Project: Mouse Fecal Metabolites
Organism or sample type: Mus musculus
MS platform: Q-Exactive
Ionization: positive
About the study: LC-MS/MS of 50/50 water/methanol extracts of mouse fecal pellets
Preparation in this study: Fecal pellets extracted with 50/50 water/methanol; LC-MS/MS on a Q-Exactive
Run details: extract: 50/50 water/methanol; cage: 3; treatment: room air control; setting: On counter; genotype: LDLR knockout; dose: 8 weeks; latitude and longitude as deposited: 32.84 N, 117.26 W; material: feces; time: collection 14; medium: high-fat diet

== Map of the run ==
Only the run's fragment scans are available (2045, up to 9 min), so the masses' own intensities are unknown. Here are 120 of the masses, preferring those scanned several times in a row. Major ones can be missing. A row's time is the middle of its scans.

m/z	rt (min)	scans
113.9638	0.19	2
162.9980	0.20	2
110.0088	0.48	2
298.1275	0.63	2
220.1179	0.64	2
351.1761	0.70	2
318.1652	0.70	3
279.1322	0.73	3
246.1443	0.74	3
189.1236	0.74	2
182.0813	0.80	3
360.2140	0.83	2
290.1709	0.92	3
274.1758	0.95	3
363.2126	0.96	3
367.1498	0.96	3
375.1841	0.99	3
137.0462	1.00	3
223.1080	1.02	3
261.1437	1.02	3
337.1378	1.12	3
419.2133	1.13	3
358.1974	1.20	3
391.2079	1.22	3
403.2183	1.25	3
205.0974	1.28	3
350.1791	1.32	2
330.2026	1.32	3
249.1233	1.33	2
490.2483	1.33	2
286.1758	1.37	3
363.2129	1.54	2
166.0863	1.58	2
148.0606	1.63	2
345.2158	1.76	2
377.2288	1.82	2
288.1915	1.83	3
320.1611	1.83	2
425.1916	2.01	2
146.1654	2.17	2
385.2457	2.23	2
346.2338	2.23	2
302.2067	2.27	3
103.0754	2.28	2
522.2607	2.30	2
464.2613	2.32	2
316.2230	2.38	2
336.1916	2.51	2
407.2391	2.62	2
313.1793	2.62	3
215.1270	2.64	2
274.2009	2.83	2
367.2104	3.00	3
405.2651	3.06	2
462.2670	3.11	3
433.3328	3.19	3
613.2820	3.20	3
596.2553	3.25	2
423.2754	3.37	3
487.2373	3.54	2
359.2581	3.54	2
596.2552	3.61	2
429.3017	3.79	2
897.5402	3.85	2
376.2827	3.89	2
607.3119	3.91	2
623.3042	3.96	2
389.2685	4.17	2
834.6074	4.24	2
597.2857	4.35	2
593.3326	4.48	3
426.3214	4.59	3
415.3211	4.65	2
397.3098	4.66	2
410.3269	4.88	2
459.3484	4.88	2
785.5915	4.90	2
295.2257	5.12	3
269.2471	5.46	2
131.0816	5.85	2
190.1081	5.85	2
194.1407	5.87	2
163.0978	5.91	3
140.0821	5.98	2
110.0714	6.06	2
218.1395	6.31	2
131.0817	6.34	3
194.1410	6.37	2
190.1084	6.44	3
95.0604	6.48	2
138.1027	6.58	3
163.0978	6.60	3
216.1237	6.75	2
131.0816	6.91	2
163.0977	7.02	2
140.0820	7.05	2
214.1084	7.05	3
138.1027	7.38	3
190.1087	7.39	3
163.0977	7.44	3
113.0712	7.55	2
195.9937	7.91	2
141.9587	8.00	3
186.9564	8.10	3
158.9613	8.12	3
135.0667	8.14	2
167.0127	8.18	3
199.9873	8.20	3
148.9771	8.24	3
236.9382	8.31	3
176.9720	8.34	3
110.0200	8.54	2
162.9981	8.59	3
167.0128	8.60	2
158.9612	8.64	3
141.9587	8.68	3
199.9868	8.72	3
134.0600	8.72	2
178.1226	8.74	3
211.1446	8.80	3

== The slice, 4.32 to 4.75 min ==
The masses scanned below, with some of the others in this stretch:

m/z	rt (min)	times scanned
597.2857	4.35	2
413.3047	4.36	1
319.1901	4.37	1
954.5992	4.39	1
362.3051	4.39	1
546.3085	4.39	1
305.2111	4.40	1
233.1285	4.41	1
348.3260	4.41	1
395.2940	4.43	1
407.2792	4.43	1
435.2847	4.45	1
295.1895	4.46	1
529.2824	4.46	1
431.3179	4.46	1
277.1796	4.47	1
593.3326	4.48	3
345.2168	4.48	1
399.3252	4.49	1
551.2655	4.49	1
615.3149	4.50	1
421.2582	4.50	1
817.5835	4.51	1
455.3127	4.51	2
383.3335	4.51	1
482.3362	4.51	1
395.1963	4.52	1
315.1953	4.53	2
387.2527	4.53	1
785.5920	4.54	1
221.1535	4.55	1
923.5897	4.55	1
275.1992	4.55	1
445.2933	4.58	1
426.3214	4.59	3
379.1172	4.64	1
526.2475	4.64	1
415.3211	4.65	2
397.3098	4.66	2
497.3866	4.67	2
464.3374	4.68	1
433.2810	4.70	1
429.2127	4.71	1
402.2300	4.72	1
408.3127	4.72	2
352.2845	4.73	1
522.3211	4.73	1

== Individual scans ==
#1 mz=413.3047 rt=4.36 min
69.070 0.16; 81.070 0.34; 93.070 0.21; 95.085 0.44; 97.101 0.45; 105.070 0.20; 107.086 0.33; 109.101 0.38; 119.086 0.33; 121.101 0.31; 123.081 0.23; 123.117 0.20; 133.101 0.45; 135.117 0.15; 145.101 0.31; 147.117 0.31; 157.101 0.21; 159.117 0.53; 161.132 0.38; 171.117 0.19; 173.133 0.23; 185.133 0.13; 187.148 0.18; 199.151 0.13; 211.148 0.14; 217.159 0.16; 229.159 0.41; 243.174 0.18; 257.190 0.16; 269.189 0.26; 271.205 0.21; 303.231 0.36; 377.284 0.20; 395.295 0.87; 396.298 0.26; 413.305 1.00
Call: Level 3: related to the [M+H]+ ion of Elemonic acid, CC(C)=CCCC(C(=O)O)C1CCC2(C)C3=C(CCC12C)C1(C)CCC(=O)C(C)(C)C1CC3, with -C3H6 (-42.0470 Da). That gives C27H40O3 ([M+H]+). The scaffold is a hypothesis.
Peak formulas, by exact mass:
  413.305 precursor
  395.295 C27H39O2+ loss of H2O
  377.284 C27H37O+ loss of 2 H2O
  271.205 C19H27O+ loss of C8H14O2
  269.189 C19H25O+ loss of C8H16O2
  257.190 C18H25O+ loss of C9H16O2
  229.159 C16H21O+ loss of C11H20O2
  187.148 C14H19+
  185.133 C14H17+
  173.133 C13H17+
  171.117 C13H15+
  161.132 C12H17+
  159.117 C12H15+
  157.101 C12H13+
  147.117 C11H15+
  145.101 C11H13+
  135.117 C10H15+
  133.101 C10H13+
  123.117 C9H15+
  121.101 C9H13+
  119.086 C9H11+
  109.101 C8H13+
  107.086 C8H11+
  105.070 C8H9+
  95.085 C7H11+
  93.070 C7H9+
  81.070 C6H9+
  69.070 C5H9+

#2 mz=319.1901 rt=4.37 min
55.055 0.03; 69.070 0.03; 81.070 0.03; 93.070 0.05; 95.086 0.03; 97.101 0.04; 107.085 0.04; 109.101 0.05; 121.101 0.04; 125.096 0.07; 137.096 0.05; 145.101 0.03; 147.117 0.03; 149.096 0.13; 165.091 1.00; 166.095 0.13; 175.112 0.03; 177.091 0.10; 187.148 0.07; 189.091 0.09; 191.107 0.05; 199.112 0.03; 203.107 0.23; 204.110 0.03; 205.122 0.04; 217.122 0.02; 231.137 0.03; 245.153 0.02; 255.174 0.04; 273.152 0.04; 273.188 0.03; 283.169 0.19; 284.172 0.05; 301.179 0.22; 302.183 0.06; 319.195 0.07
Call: Ion formula C19H27O4+; adduct and structure open. Estimated probability 1.00.
Peak formulas, by exact mass:
  301.179 C19H25O3+ loss of H2O
  283.169 C19H23O2+ loss of 2 H2O
  255.174 C18H23O+ loss of CH2O2 + H2O
  205.122 C13H17O2+ loss of C6H10O2
  203.107 C13H15O2+ loss of C6H12O2
  191.107 C12H15O2+ loss of C7H12O2
  189.091 C12H13O2+ loss of C7H14O2
  187.148 C14H19+ loss of C5H8O4
  177.091 C11H13O2+ loss of C8H14O2
  165.091 C10H13O2+ loss of C9H14O2
  149.096 C10H13O+ loss of C9H14O3
  137.096 C9H13O+ loss of C10H14O3
  125.096 C8H13O+ loss of C11H14O3
  109.101 C8H13+
  97.101 C7H13+
  93.070 C7H9+

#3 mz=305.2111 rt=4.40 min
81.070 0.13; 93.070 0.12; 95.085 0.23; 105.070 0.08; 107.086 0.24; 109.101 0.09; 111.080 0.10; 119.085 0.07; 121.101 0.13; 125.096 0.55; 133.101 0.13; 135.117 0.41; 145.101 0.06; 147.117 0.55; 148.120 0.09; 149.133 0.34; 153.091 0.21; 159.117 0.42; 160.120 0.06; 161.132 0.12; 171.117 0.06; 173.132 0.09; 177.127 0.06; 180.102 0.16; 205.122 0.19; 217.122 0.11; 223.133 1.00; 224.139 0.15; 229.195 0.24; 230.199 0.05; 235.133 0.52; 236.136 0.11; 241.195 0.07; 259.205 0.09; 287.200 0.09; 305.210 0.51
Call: Ion formula C19H29O3+; adduct and structure open. Estimated probability 1.00.
Peak formulas, by exact mass:
  305.210 precursor
  287.200 C19H27O2+ loss of H2O
  259.205 C18H27O+ loss of CH2O2
  241.195 C18H25+ loss of CH2O2 + H2O
  235.133 C14H19O3+ loss of C5H10
  229.195 C17H25+ loss of C2H4O3
  223.133 C13H19O3+ loss of C6H10
  217.122 C14H17O2+ loss of C5H12O
  205.122 C13H17O2+ loss of C6H12O
  177.127 C12H17O+ loss of C7H12O2
  173.132 C13H17+ loss of C6H12O3
  171.117 C13H15+ loss of C6H14O3
  161.132 C12H17+ loss of C7H12O3
  159.117 C12H15+ loss of C7H14O3
  153.091 C9H13O2+ loss of C10H16O
  149.133 C11H17+ loss of C8H12O3
  147.117 C11H15+ loss of C8H14O3
  145.101 C11H13+ loss of C8H16O3
  135.117 C10H15+ loss of C9H14O3
  133.101 C10H13+ loss of C9H16O3
  125.096 C8H13O+ loss of C11H16O2
  121.101 C9H13+ loss of C10H16O3
  119.085 C9H11+ loss of C10H18O3
  111.080 C7H11O+ loss of C12H18O2
  109.101 C8H13+ loss of C11H16O3
  107.086 C8H11+ loss of C11H18O3
  105.070 C8H9+
  95.085 C7H11+
  93.070 C7H9+
  81.070 C6H9+

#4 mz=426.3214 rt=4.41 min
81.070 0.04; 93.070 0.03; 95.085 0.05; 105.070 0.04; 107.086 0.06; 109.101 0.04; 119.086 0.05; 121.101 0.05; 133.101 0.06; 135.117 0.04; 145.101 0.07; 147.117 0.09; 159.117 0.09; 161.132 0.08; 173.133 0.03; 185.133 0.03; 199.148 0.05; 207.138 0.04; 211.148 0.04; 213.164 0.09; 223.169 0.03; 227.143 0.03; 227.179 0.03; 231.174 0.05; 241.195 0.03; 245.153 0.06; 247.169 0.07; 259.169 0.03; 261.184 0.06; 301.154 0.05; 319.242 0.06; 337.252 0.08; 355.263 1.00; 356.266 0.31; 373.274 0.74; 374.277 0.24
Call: [M+NH4]+ of cholic acid (C24H40O5); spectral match. CC(CCC(=O)O)C1CCC2C3C(O)CC4CC(O)CCC4(C)C3CC(O)C12C. Class: Steroids and steroid derivatives.
Peak formulas, by exact mass:
  373.274 C24H37O3+ loss of 2 H2O + NH3
  355.263 C24H35O2+
  337.252 C24H33O+
  227.179 C17H23+
  227.143 C16H19O+
  213.164 C16H21+
  199.148 C15H19+
  185.133 C14H17+
  173.133 C13H17+
  161.132 C12H17+
  159.117 C12H15+
  147.117 C11H15+
  145.101 C11H13+
  135.117 C10H15+
  133.101 C10H13+
  121.101 C9H13+
  119.086 C9H11+
  107.086 C8H11+
  105.070 C8H9+
  95.085 C7H11+
  93.070 C7H9+
  81.070 C6H9+

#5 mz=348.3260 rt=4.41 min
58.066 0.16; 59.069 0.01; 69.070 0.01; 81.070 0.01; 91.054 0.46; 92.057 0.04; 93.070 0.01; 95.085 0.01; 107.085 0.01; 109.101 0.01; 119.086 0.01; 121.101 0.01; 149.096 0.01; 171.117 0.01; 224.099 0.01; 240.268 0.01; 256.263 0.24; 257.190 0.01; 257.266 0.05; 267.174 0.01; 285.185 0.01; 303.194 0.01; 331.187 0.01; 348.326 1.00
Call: Ion C23H42NO+, likely [M]+ of C23H42NO; structure open. Estimated probability 0.94. Class: Benzene and substituted derivatives.
Possible structures for C23H42NO [M]+ (probability):
  18% C[N+](C)(CCCCCCCCCCCCCCO)Cc1ccccc1 (in silico)
  82% none of these
Peak formulas, by exact mass:
  348.326 precursor
  256.263 C16H34NO+ loss of C7H8
  91.054 C7H7+
  58.066 C3H8N+

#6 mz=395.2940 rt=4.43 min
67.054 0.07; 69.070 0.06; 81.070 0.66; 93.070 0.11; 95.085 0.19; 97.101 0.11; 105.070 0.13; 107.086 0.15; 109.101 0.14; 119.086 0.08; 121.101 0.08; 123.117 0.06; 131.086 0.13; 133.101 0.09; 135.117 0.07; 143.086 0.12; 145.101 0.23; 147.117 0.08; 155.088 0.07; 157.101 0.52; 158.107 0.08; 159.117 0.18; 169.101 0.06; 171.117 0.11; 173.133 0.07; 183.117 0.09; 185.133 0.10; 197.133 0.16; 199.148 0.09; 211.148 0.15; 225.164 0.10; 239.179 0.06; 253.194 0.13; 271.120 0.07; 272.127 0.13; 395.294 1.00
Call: Comes out with scan 1, and the two masses fit one molecule, C27H40O3, as [M+H]+ there and [M+H-H2O]+ here. The ion is then C27H39O2+.
Peak formulas, by exact mass:
  395.294 precursor
  253.194 C19H25+ loss of C8H14O2
  239.179 C18H23+ loss of C9H16O2
  225.164 C17H21+ loss of C10H18O2
  211.148 C16H19+ loss of C11H20O2
  199.148 C15H19+ loss of C12H20O2
  197.133 C15H17+ loss of C12H22O2
  185.133 C14H17+
  183.117 C14H15+
  173.133 C13H17+
  171.117 C13H15+
  169.101 C13H13+
  159.117 C12H15+
  157.101 C12H13+
  147.117 C11H15+
  145.101 C11H13+
  143.086 C11H11+
  135.117 C10H15+
  133.101 C10H13+
  131.086 C10H11+
  123.117 C9H15+
  121.101 C9H13+
  119.086 C9H11+
  109.101 C8H13+
  107.086 C8H11+
  105.070 C8H9+
  97.101 C7H13+
  95.085 C7H11+
  93.070 C7H9+
  81.070 C6H9+
  69.070 C5H9+
  67.054 C5H7+

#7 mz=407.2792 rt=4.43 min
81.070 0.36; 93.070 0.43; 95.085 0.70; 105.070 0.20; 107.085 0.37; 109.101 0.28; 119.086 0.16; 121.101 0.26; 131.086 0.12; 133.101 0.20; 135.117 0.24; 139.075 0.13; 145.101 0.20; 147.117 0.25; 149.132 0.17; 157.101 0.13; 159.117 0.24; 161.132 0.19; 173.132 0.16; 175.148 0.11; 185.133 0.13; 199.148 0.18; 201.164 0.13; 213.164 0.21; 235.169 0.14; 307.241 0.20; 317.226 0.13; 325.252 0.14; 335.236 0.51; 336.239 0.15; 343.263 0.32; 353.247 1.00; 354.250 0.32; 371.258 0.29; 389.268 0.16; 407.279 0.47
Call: Ion C24H39O5+, likely [M+H]+ of C24H38O5; structure open. Estimated probability 0.95. Class: Steroids and steroid derivatives.
Possible structures for C24H38O5 [M+H]+ (probability):
  14% CC(CCC(=O)O)C1CCC2C3C(=O)C(O)C4CC(O)CCC4(C)C3CCC12C
  6% 3alpha,12beta-Dihydroxy-11-oxo-5beta-cholan-24-oic Acid, CC(CCC(=O)O)C1CCC2C3CCC4CC(O)CCC4(C)C3C(=O)C(O)C12C
  4% 7-Ketodeoxycholic acid, CC(CCC(=O)O)C1CCC2C3C(=O)CC4CC(O)CCC4(C)C3CC(O)C12C
  4% CC(CCC(=O)O)C1CCC2C3CCC4CC(O)CCC4(C)C3CC(=O)OC12C
  72% none of these
Peak formulas, by exact mass:
  407.279 precursor
  389.268 C24H37O4+ loss of H2O
  371.258 C24H35O3+ loss of 2 H2O
  353.247 C24H33O2+ loss of 3 H2O
  343.263 C23H35O2+ loss of CH2O2 + H2O
  335.236 C24H31O+
  325.252 C23H33O+
  317.226 C24H29+
  307.241 C23H31+
  235.169 C15H23O2+ loss of C9H16O3
  213.164 C16H21+ loss of C8H18O5
  201.164 C15H21+
  199.148 C15H19+
  185.133 C14H17+
  175.148 C13H19+
  173.132 C13H17+
  161.132 C12H17+
  159.117 C12H15+
  157.101 C12H13+
  149.132 C11H17+
  147.117 C11H15+
  145.101 C11H13+
  139.075 C8H11O2+
  135.117 C10H15+
  133.101 C10H13+
  131.086 C10H11+
  121.101 C9H13+
  119.086 C9H11+
  109.101 C8H13+
  107.085 C8H11+
  105.070 C8H9+
  95.085 C7H11+
  93.070 C7H9+
  81.070 C6H9+

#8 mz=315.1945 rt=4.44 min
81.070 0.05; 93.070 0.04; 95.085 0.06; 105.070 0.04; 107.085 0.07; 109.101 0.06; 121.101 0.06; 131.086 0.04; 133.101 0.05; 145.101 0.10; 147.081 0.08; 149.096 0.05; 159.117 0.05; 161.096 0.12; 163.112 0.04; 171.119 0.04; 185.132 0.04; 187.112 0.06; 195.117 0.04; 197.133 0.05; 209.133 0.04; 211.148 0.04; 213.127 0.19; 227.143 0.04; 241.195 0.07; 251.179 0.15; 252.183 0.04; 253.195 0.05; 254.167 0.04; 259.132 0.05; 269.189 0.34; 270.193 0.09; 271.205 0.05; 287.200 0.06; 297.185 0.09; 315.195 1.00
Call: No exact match. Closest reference: 7-hydroxy-1,4a-dimethyl-9-oxo-7-propan-2-yl-2,3,4,4b,5,6,10,10a-octahydrophenanthrene-1-carboxylic acid, CC(C)C1(O)C=C2C(=O)CC3C(C)(C(=O)O)CCCC3(C)C2CC1 ([M+H-H2O]+ 317.2111), shifted by -2.0157 (-H2). That gives C20H27O3+. The scaffold is a hypothesis.
Peak formulas, by exact mass:
  315.195 precursor
  297.185 C20H25O2+ loss of H2O
  271.205 C19H27O+ loss of CO2
  269.189 C19H25O+ loss of CH2O2
  259.132 C16H19O3+ loss of C4H8
  253.195 C19H25+ loss of CH2O3
  251.179 C19H23+ loss of CH2O2 + H2O
  241.195 C18H25+ loss of C2H2O3
  227.143 C16H19O+ loss of C4H8O2
  213.127 C15H17O+ loss of C5H10O2
  211.148 C16H19+ loss of C4H8O3
  209.133 C16H17+ loss of C4H10O3
  197.133 C15H17+ loss of C5H10O3
  195.117 C15H15+ loss of C5H12O3
  187.112 C13H15O+ loss of C7H12O2
  185.132 C14H17+ loss of C6H10O3
  163.112 C11H15O+ loss of C9H12O2
  161.096 C11H13O+ loss of C9H14O2
  159.117 C12H15+ loss of C8H12O3
  149.096 C10H13O+ loss of C10H14O2
  147.081 C10H11O+ loss of C10H16O2
  145.101 C11H13+ loss of C9H14O3
  133.101 C10H13+ loss of C10H14O3
  131.086 C10H11+ loss of C10H16O3
  121.101 C9H13+ loss of C11H14O3
  109.101 C8H13+
  107.085 C8H11+
  105.070 C8H9+
  95.085 C7H11+
  93.070 C7H9+
  81.070 C6H9+

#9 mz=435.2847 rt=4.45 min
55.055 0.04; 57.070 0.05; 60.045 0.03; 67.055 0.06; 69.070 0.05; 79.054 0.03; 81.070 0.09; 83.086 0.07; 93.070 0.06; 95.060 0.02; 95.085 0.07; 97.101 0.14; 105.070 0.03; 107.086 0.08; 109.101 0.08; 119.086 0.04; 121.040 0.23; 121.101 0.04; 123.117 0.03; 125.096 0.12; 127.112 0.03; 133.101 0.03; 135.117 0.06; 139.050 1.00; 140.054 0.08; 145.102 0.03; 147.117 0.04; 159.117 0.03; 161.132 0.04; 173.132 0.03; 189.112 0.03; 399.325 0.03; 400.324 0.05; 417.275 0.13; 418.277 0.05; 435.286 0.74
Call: Ion C24H39N2O5+, likely [M+H]+ of C24H38N2O5; structure open. Estimated probability 0.91.
Peak formulas, by exact mass:
  435.286 precursor
  417.275 C24H37N2O4+ loss of H2O
  139.050 C6H7N2O2+
  135.117 C10H15+
  125.096 C8H13O+
  121.101 C9H13+
  121.040 C6H5N2O+
  109.101 C8H13+
  107.086 C8H11+
  97.101 C7H13+
  95.085 C7H11+
  93.070 C7H9+
  83.086 C6H11+
  81.070 C6H9+
  69.070 C5H9+
  67.055 C5H7+
  57.070 C4H9+
  55.055 C4H7+

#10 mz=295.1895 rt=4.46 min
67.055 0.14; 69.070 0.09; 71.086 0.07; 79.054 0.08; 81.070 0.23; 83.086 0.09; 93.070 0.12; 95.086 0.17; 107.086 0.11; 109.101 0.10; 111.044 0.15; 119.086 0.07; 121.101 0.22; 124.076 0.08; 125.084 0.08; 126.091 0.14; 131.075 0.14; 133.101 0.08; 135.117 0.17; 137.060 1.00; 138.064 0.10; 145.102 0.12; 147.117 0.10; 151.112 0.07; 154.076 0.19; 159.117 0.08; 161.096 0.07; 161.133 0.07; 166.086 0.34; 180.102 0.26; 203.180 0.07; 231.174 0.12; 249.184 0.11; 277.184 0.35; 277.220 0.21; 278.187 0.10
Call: Ion formula C17H27O4+; adduct and structure open. Estimated probability 0.98.
Possible structures for C17H26O4 [M+H]+ (probability):
  11% 6-Gingerol, CCCCCC(O)CC(=O)CCc1ccc(O)c(OC)c1
  89% none of these
Peak formulas, by exact mass:
  249.184 C16H25O2+ loss of CH2O2
  231.174 C16H23O+ loss of CH2O2 + H2O
  203.180 C15H23+ loss of C2H4O4
  161.133 C12H17+ loss of C5H10O4
  161.096 C11H13O+ loss of C6H14O3
  159.117 C12H15+ loss of C5H12O4
  151.112 C10H15O+ loss of C7H12O3
  147.117 C11H15+ loss of C6H12O4
  145.102 C11H13+ loss of C6H14O4
  137.060 C8H9O2+ loss of C9H18O2
  135.117 C10H15+ loss of C7H12O4
  133.101 C10H13+ loss of C7H14O4
  121.101 C9H13+ loss of C8H14O4
  119.086 C9H11+ loss of C8H16O4
  111.044 C6H7O2+ loss of C11H20O2
  109.101 C8H13+ loss of C9H14O4
  107.086 C8H11+ loss of C9H16O4
  95.086 C7H11+
  93.070 C7H9+
  83.086 C6H11+
  81.070 C6H9+
  79.054 C6H7+
  71.086 C5H11+
  69.070 C5H9+
  67.055 C5H7+

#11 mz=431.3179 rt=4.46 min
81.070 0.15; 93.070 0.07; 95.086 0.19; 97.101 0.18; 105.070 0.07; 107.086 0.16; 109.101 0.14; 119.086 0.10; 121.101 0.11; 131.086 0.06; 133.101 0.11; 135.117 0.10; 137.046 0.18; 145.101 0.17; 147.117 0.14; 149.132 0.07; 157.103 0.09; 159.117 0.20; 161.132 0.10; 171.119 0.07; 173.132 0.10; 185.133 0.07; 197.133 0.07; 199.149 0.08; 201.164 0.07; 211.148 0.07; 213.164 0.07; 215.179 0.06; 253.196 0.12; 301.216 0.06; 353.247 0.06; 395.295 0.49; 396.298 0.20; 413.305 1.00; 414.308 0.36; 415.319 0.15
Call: Ion formula C27H43O4+; adduct and structure open. Estimated probability 1.00. Class: Steroids and steroid derivatives.
Peak formulas, by exact mass:
  413.305 C27H41O3+ loss of H2O
  395.295 C27H39O2+ loss of 2 H2O
  353.247 C24H33O2+
  301.216 C20H29O2+ loss of C7H14O2
  253.196 C19H25+ loss of C8H18O4
  215.179 C16H23+
  213.164 C16H21+
  211.148 C16H19+
  201.164 C15H21+
  199.149 C15H19+
  197.133 C15H17+
  185.133 C14H17+
  173.132 C13H17+
  161.132 C12H17+
  159.117 C12H15+
  149.132 C11H17+
  147.117 C11H15+
  145.101 C11H13+
  135.117 C10H15+
  133.101 C10H13+
  131.086 C10H11+
  121.101 C9H13+
  119.086 C9H11+
  109.101 C8H13+
  107.086 C8H11+
  105.070 C8H9+
  97.101 C7H13+
  95.086 C7H11+
  93.070 C7H9+
  81.070 C6H9+

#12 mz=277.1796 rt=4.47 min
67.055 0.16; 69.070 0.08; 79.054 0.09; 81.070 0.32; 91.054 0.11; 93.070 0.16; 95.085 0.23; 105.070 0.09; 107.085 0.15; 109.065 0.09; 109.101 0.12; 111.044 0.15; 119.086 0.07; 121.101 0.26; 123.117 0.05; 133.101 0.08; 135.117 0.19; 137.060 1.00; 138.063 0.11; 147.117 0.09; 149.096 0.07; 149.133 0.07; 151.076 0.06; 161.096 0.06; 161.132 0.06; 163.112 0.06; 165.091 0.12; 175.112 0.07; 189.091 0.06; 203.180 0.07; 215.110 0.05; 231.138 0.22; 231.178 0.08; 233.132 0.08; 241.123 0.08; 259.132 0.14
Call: Ion formula C17H25O3+; adduct and structure open. May be an in-source fragment. Estimated probability 1.00.
Peak formulas, by exact mass:
  231.138 C15H19O2+ loss of C2H6O
  203.180 C15H23+ loss of C2H2O3
  189.091 C12H13O2+ loss of C5H12O
  175.112 C12H15O+ loss of C5H10O2
  165.091 C10H13O2+ loss of C7H12O
  163.112 C11H15O+ loss of C6H10O2
  161.132 C12H17+ loss of C5H8O3
  161.096 C11H13O+ loss of C6H12O2
  151.076 C9H11O2+ loss of C8H14O
  149.133 C11H17+ loss of C6H8O3
  149.096 C10H13O+ loss of C7H12O2
  147.117 C11H15+ loss of C6H10O3
  137.060 C8H9O2+ loss of C9H16O
  135.117 C10H15+ loss of C7H10O3
  133.101 C10H13+ loss of C7H12O3
  123.117 C9H15+ loss of C8H10O3
  121.101 C9H13+ loss of C8H12O3
  119.086 C9H11+ loss of C8H14O3
  111.044 C6H7O2+ loss of C11H18O
  109.101 C8H13+ loss of C9H12O3
  109.065 C7H9O+ loss of C10H16O2
  107.085 C8H11+ loss of C9H14O3
  105.070 C8H9+ loss of C9H16O3
  95.085 C7H11+ loss of C10H14O3
  93.070 C7H9+ loss of C10H16O3
  91.054 C7H7+ loss of C10H18O3
  81.070 C6H9+ loss of C11H16O3
  79.054 C6H7+ loss of C11H18O3
  69.070 C5H9+
  67.055 C5H7+

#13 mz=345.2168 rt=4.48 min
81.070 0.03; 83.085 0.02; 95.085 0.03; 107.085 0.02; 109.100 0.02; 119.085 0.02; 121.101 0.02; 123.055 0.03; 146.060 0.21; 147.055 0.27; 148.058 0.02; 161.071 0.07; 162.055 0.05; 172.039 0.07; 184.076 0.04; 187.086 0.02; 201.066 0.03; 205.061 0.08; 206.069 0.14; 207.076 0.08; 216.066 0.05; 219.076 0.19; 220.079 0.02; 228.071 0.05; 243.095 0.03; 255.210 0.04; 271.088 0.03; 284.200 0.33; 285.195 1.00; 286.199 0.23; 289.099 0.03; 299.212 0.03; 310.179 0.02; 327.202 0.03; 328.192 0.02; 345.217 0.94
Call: Ion C20H29N2O3+, likely [M+H]+ of C20H28N2O3; structure open. Estimated probability 0.86.
Peak formulas, by exact mass:
  345.217 precursor
  285.195 C18H25N2O+ loss of C2H4O2
  284.200 C19H26NO+ loss of CH3NO2
  219.076 C11H11N2O3+ loss of C9H18
  216.066 C12H10NO3+ loss of C8H19N
  207.076 C10H11N2O3+ loss of C10H18
  206.069 C10H10N2O3+•
  205.061 C10H9N2O3+ loss of C10H20
  172.039 C10H6NO2+ loss of C10H23NO
  162.055 C9H8NO2+ loss of C11H21NO
  161.071 C9H9N2O+ loss of C11H20O2
  147.055 C8H7N2O+ loss of C12H22O2
  146.060 C9H8NO+ loss of C11H21NO2

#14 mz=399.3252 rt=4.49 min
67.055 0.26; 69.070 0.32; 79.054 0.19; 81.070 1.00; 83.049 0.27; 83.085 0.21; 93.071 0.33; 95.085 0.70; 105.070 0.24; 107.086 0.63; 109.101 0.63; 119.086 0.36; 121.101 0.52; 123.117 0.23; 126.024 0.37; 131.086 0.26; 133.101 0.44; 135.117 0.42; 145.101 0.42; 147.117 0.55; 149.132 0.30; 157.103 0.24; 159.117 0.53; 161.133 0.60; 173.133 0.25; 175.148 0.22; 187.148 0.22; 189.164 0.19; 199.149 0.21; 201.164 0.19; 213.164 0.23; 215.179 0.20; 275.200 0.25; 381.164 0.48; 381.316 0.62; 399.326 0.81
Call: Ion formula C27H43O2+; adduct and structure open. Estimated probability 0.98.
Peak formulas, by exact mass:
  399.326 precursor
  381.316 C27H41O+ loss of H2O
  275.200 C18H27O2+ loss of C9H16
  215.179 C16H23+ loss of C11H20O2
  213.164 C16H21+ loss of C11H22O2
  201.164 C15H21+ loss of C12H22O2
  199.149 C15H19+
  189.164 C14H21+
  187.148 C14H19+
  175.148 C13H19+
  173.133 C13H17+
  161.133 C12H17+
  159.117 C12H15+
  149.132 C11H17+
  147.117 C11H15+
  145.101 C11H13+
  135.117 C10H15+
  133.101 C10H13+
  131.086 C10H11+
  123.117 C9H15+
  121.101 C9H13+
  119.086 C9H11+
  109.101 C8H13+
  107.086 C8H11+
  105.070 C8H9+
  95.085 C7H11+
  93.071 C7H9+
  83.085 C6H11+
  83.049 C5H7O+
  81.070 C6H9+
  79.054 C6H7+
  69.070 C5H9+
  67.055 C5H7+

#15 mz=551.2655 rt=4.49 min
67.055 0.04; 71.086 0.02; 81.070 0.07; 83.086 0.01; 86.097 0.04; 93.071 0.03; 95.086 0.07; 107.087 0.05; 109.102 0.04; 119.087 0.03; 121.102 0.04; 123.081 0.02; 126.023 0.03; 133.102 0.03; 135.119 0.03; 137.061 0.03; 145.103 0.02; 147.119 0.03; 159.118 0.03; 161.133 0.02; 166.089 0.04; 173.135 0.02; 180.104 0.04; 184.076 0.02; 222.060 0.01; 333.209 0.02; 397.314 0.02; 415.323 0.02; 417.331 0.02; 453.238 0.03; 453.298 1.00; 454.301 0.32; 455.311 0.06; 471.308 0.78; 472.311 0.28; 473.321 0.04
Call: Ion C27H44NaO8S+, likely [M+Na]+ of C27H44O8S; structure open. Estimated probability 0.91. Class: Steroids and steroid derivatives.
Peak formulas, by exact mass:
  471.308 C27H44NaO5+ loss of SO3
  455.311 C27H44NaO4+ loss of O4S
  453.298 C27H42NaO4+ loss of H2O4S
  109.102 C8H13+
  107.087 C8H11+
  95.086 C7H11+
  81.070 C6H9+

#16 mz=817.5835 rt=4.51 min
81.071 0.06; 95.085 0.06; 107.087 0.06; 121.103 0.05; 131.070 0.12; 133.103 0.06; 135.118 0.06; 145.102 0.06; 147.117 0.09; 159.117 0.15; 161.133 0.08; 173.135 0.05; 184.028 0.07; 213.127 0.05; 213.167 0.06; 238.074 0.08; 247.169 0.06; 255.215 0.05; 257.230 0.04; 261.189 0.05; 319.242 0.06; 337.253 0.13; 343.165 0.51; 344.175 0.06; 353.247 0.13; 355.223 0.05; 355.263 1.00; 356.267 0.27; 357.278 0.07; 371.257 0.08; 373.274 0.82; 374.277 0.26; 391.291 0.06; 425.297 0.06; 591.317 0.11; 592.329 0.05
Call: Ion formula C48H81O10+; adduct and structure open. Estimated probability 1.00. Class: Steroids and steroid derivatives.
Possible structures for C24H40O5 [2M+H]+ (probability):
  28% Muricholic acid, CC(CCC(=O)O)C1CCC2C3C(O)C(O)C4CC(O)CCC4(C)C3CCC12C
  6% 1beta,3alpha,7alpha-Trihydroxy-5beta-cholan-24-oic Acid, CC(CCC(=O)O)C1CCC2C3C(O)CC4CC(O)CC(O)C4(C)C3CCC12C
  5% 6a,12a-Dihydroxylithocholic acid, CC(CCC(=O)O)C1CCC2C3CC(O)C4CC(O)CCC4(C)C3CC(O)C12C
  4% avicholic acid, CC(CCC(=O)O)C1C(O)CC2C3C(O)CC4CC(O)CCC4(C)C3CCC21C
  3% 3a,4b,7a-trihydroxy-5b-cholanoic acid, CC(CCC(=O)O)C1CCC2C3C(O)CC4C(O)C(O)CCC4(C)C3CCC12C
  54% none of these
Peak formulas, by exact mass:
  591.317 C32H47O10+
  373.274 C24H37O3+
  371.257 C24H35O3+
  357.278 C24H37O2+
  355.263 C24H35O2+
  353.247 C24H33O2+
  337.253 C24H33O+
  319.242 C24H31+
  247.169 C16H23O2+
  213.127 C15H17O+
  161.133 C12H17+
  159.117 C12H15+
  147.117 C11H15+
  145.102 C11H13+
  131.070 C6H11O3+
  107.087 C8H11+
  95.085 C7H11+
  81.071 C6H9+

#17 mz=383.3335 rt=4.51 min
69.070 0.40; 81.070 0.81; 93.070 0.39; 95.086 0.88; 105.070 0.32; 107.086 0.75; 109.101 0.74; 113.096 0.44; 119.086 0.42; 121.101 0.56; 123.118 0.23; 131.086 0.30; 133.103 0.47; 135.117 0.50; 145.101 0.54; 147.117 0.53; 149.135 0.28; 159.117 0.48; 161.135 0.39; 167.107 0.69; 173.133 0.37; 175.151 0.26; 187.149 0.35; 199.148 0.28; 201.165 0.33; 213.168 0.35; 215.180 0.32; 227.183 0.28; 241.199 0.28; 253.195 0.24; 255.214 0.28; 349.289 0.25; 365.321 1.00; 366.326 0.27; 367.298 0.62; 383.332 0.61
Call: Ion formula C27H43O+; adduct and structure open. Estimated probability 1.00. Class: Steroids and steroid derivatives.
Peak formulas, by exact mass:
  383.332 precursor
  367.298 C26H39O+ loss of CH4
  365.321 C27H41+ loss of H2O
  349.289 C26H37+
  253.195 C19H25+ loss of C8H18O
  215.180 C16H23+ loss of C11H20O
  201.165 C15H21+ loss of C12H22O
  199.148 C15H19+ loss of C12H24O
  187.149 C14H19+ loss of C13H24O
  173.133 C13H17+
  159.117 C12H15+
  147.117 C11H15+
  145.101 C11H13+
  135.117 C10H15+
  131.086 C10H11+
  121.101 C9H13+
  119.086 C9H11+
  113.096 C7H13O+
  109.101 C8H13+
  107.086 C8H11+
  105.070 C8H9+
  95.086 C7H11+
  93.070 C7H9+
  81.070 C6H9+
  69.070 C5H9+

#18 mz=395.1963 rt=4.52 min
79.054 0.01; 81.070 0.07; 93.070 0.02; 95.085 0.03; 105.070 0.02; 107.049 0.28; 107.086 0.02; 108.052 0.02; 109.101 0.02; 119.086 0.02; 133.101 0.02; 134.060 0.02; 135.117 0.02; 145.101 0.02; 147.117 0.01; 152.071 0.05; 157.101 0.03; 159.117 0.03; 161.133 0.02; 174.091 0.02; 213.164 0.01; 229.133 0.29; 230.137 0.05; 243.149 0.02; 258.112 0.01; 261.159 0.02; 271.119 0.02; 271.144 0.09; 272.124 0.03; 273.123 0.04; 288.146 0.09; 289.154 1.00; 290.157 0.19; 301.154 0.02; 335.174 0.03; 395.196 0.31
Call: Ion C23H27N2O4+, likely [M+H]+ of C23H26N2O4; structure open. Estimated probability 0.96.
Peak formulas, by exact mass:
  395.196 precursor
  289.154 C16H21N2O3+ loss of C7H6O
  271.144 C16H19N2O2+ loss of C7H8O2
  229.133 C14H17N2O+ loss of C9H10O3
  152.071 C8H10NO2+
  107.049 C7H7O+
  81.070 C6H9+

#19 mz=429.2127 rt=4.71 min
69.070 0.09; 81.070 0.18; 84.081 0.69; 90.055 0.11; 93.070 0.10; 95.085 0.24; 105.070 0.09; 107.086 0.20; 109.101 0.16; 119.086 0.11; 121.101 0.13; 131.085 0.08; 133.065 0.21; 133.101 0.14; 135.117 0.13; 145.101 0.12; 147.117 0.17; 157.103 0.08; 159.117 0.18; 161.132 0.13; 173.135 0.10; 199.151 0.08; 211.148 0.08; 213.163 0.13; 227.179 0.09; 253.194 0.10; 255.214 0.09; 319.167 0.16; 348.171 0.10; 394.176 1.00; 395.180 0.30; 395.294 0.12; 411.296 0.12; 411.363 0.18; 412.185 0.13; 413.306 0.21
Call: Best ion formula, uncertain: C22H29N4O5+. This ion alone may not settle the call. Estimated probability 0.57.
Peak formulas, by exact mass:
  412.185 C22H26N3O5+ loss of NH3
  394.176 C22H24N3O4+ loss of H2O + NH3
  348.171 C21H22N3O2+
  319.167 C17H23N2O4+ loss of C5H6N2O
  253.194 C19H25+ loss of C3H4N4O5
  227.179 C17H23+
  213.163 C16H21+
  211.148 C16H19+
  161.132 C12H17+
  159.117 C12H15+
  147.117 C11H15+
  145.101 C11H13+
  135.117 C10H15+
  133.101 C10H13+
  133.065 C9H9O+
  131.085 C10H11+
  121.101 C9H13+
  119.086 C9H11+
  109.101 C8H13+
  107.086 C8H11+
  105.070 C8H9+
  95.085 C7H11+
  93.070 C7H9+
  90.055 C3H8NO2+
  84.081 C5H10N+
  81.070 C6H9+
  69.070 C5H9+

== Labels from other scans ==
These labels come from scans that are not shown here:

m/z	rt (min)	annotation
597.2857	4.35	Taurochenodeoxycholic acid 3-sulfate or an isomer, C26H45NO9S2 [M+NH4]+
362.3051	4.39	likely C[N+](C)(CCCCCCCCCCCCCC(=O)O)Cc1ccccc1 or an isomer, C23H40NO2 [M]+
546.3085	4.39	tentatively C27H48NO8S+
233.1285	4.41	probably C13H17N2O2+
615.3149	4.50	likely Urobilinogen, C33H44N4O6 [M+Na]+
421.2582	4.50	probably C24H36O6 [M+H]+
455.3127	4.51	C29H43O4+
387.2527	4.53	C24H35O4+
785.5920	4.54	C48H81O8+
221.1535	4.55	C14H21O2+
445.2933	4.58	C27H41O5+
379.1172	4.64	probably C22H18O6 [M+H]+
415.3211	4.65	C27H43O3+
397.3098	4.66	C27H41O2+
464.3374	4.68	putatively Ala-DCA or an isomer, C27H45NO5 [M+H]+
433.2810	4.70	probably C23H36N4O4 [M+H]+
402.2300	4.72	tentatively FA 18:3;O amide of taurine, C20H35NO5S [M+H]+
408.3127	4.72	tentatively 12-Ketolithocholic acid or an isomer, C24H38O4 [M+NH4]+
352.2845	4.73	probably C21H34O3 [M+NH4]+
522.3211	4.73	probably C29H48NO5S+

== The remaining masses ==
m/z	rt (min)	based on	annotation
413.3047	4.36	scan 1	probably C27H40O3 [M+H]+
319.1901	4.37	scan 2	C19H27O4+
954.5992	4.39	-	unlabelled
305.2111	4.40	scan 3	C19H29O3+
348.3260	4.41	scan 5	probably C23H42NO [M]+
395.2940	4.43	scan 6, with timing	probably [M+H-H2O]+ of the molecule that gives 413.3047 (C27H40O3)
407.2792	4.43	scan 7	probably C24H38O5 [M+H]+
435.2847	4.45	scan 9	probably C24H38N2O5 [M+H]+
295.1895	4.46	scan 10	C17H27O4+
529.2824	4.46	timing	probably [M+H]+ of the molecule that gives 551.2655 (C27H44O8S)
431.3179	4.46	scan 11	C27H43O4+
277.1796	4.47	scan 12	C17H25O3+
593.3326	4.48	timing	probably [M+H]+ of the molecule that gives 615.3149 (likely Urobilinogen)
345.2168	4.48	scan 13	probably C20H28N2O3 [M+H]+
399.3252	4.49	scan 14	C27H43O2+
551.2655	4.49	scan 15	probably C27H44O8S [M+Na]+
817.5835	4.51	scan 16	C48H81O10+
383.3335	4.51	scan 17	C27H43O+
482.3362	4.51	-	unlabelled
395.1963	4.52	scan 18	probably C23H26N2O4 [M+H]+
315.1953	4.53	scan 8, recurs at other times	C20H27O3+ (perhaps background, or a peak's tail)
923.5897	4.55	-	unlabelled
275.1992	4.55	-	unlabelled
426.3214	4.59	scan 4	putatively cholic acid, C24H40O5 [M+NH4]+
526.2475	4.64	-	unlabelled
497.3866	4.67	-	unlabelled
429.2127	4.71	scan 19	tentatively C22H29N4O5+

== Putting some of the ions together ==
- At 4.36 min, 2 masses probably come from one molecule, C27H40O3: 413.3047 [M+H]+ and 395.2940 [M+H-H2O]+.
- At 4.49 min, 2 masses probably come from one molecule, C27H44O8S: 551.2655 [M+Na]+ and 529.2824 [M+H]+.
- At 4.50 min, 2 masses probably come from one molecule, likely Urobilinogen (C33H44N4O6): 615.3149 [M+Na]+ and 593.3326 [M+H]+.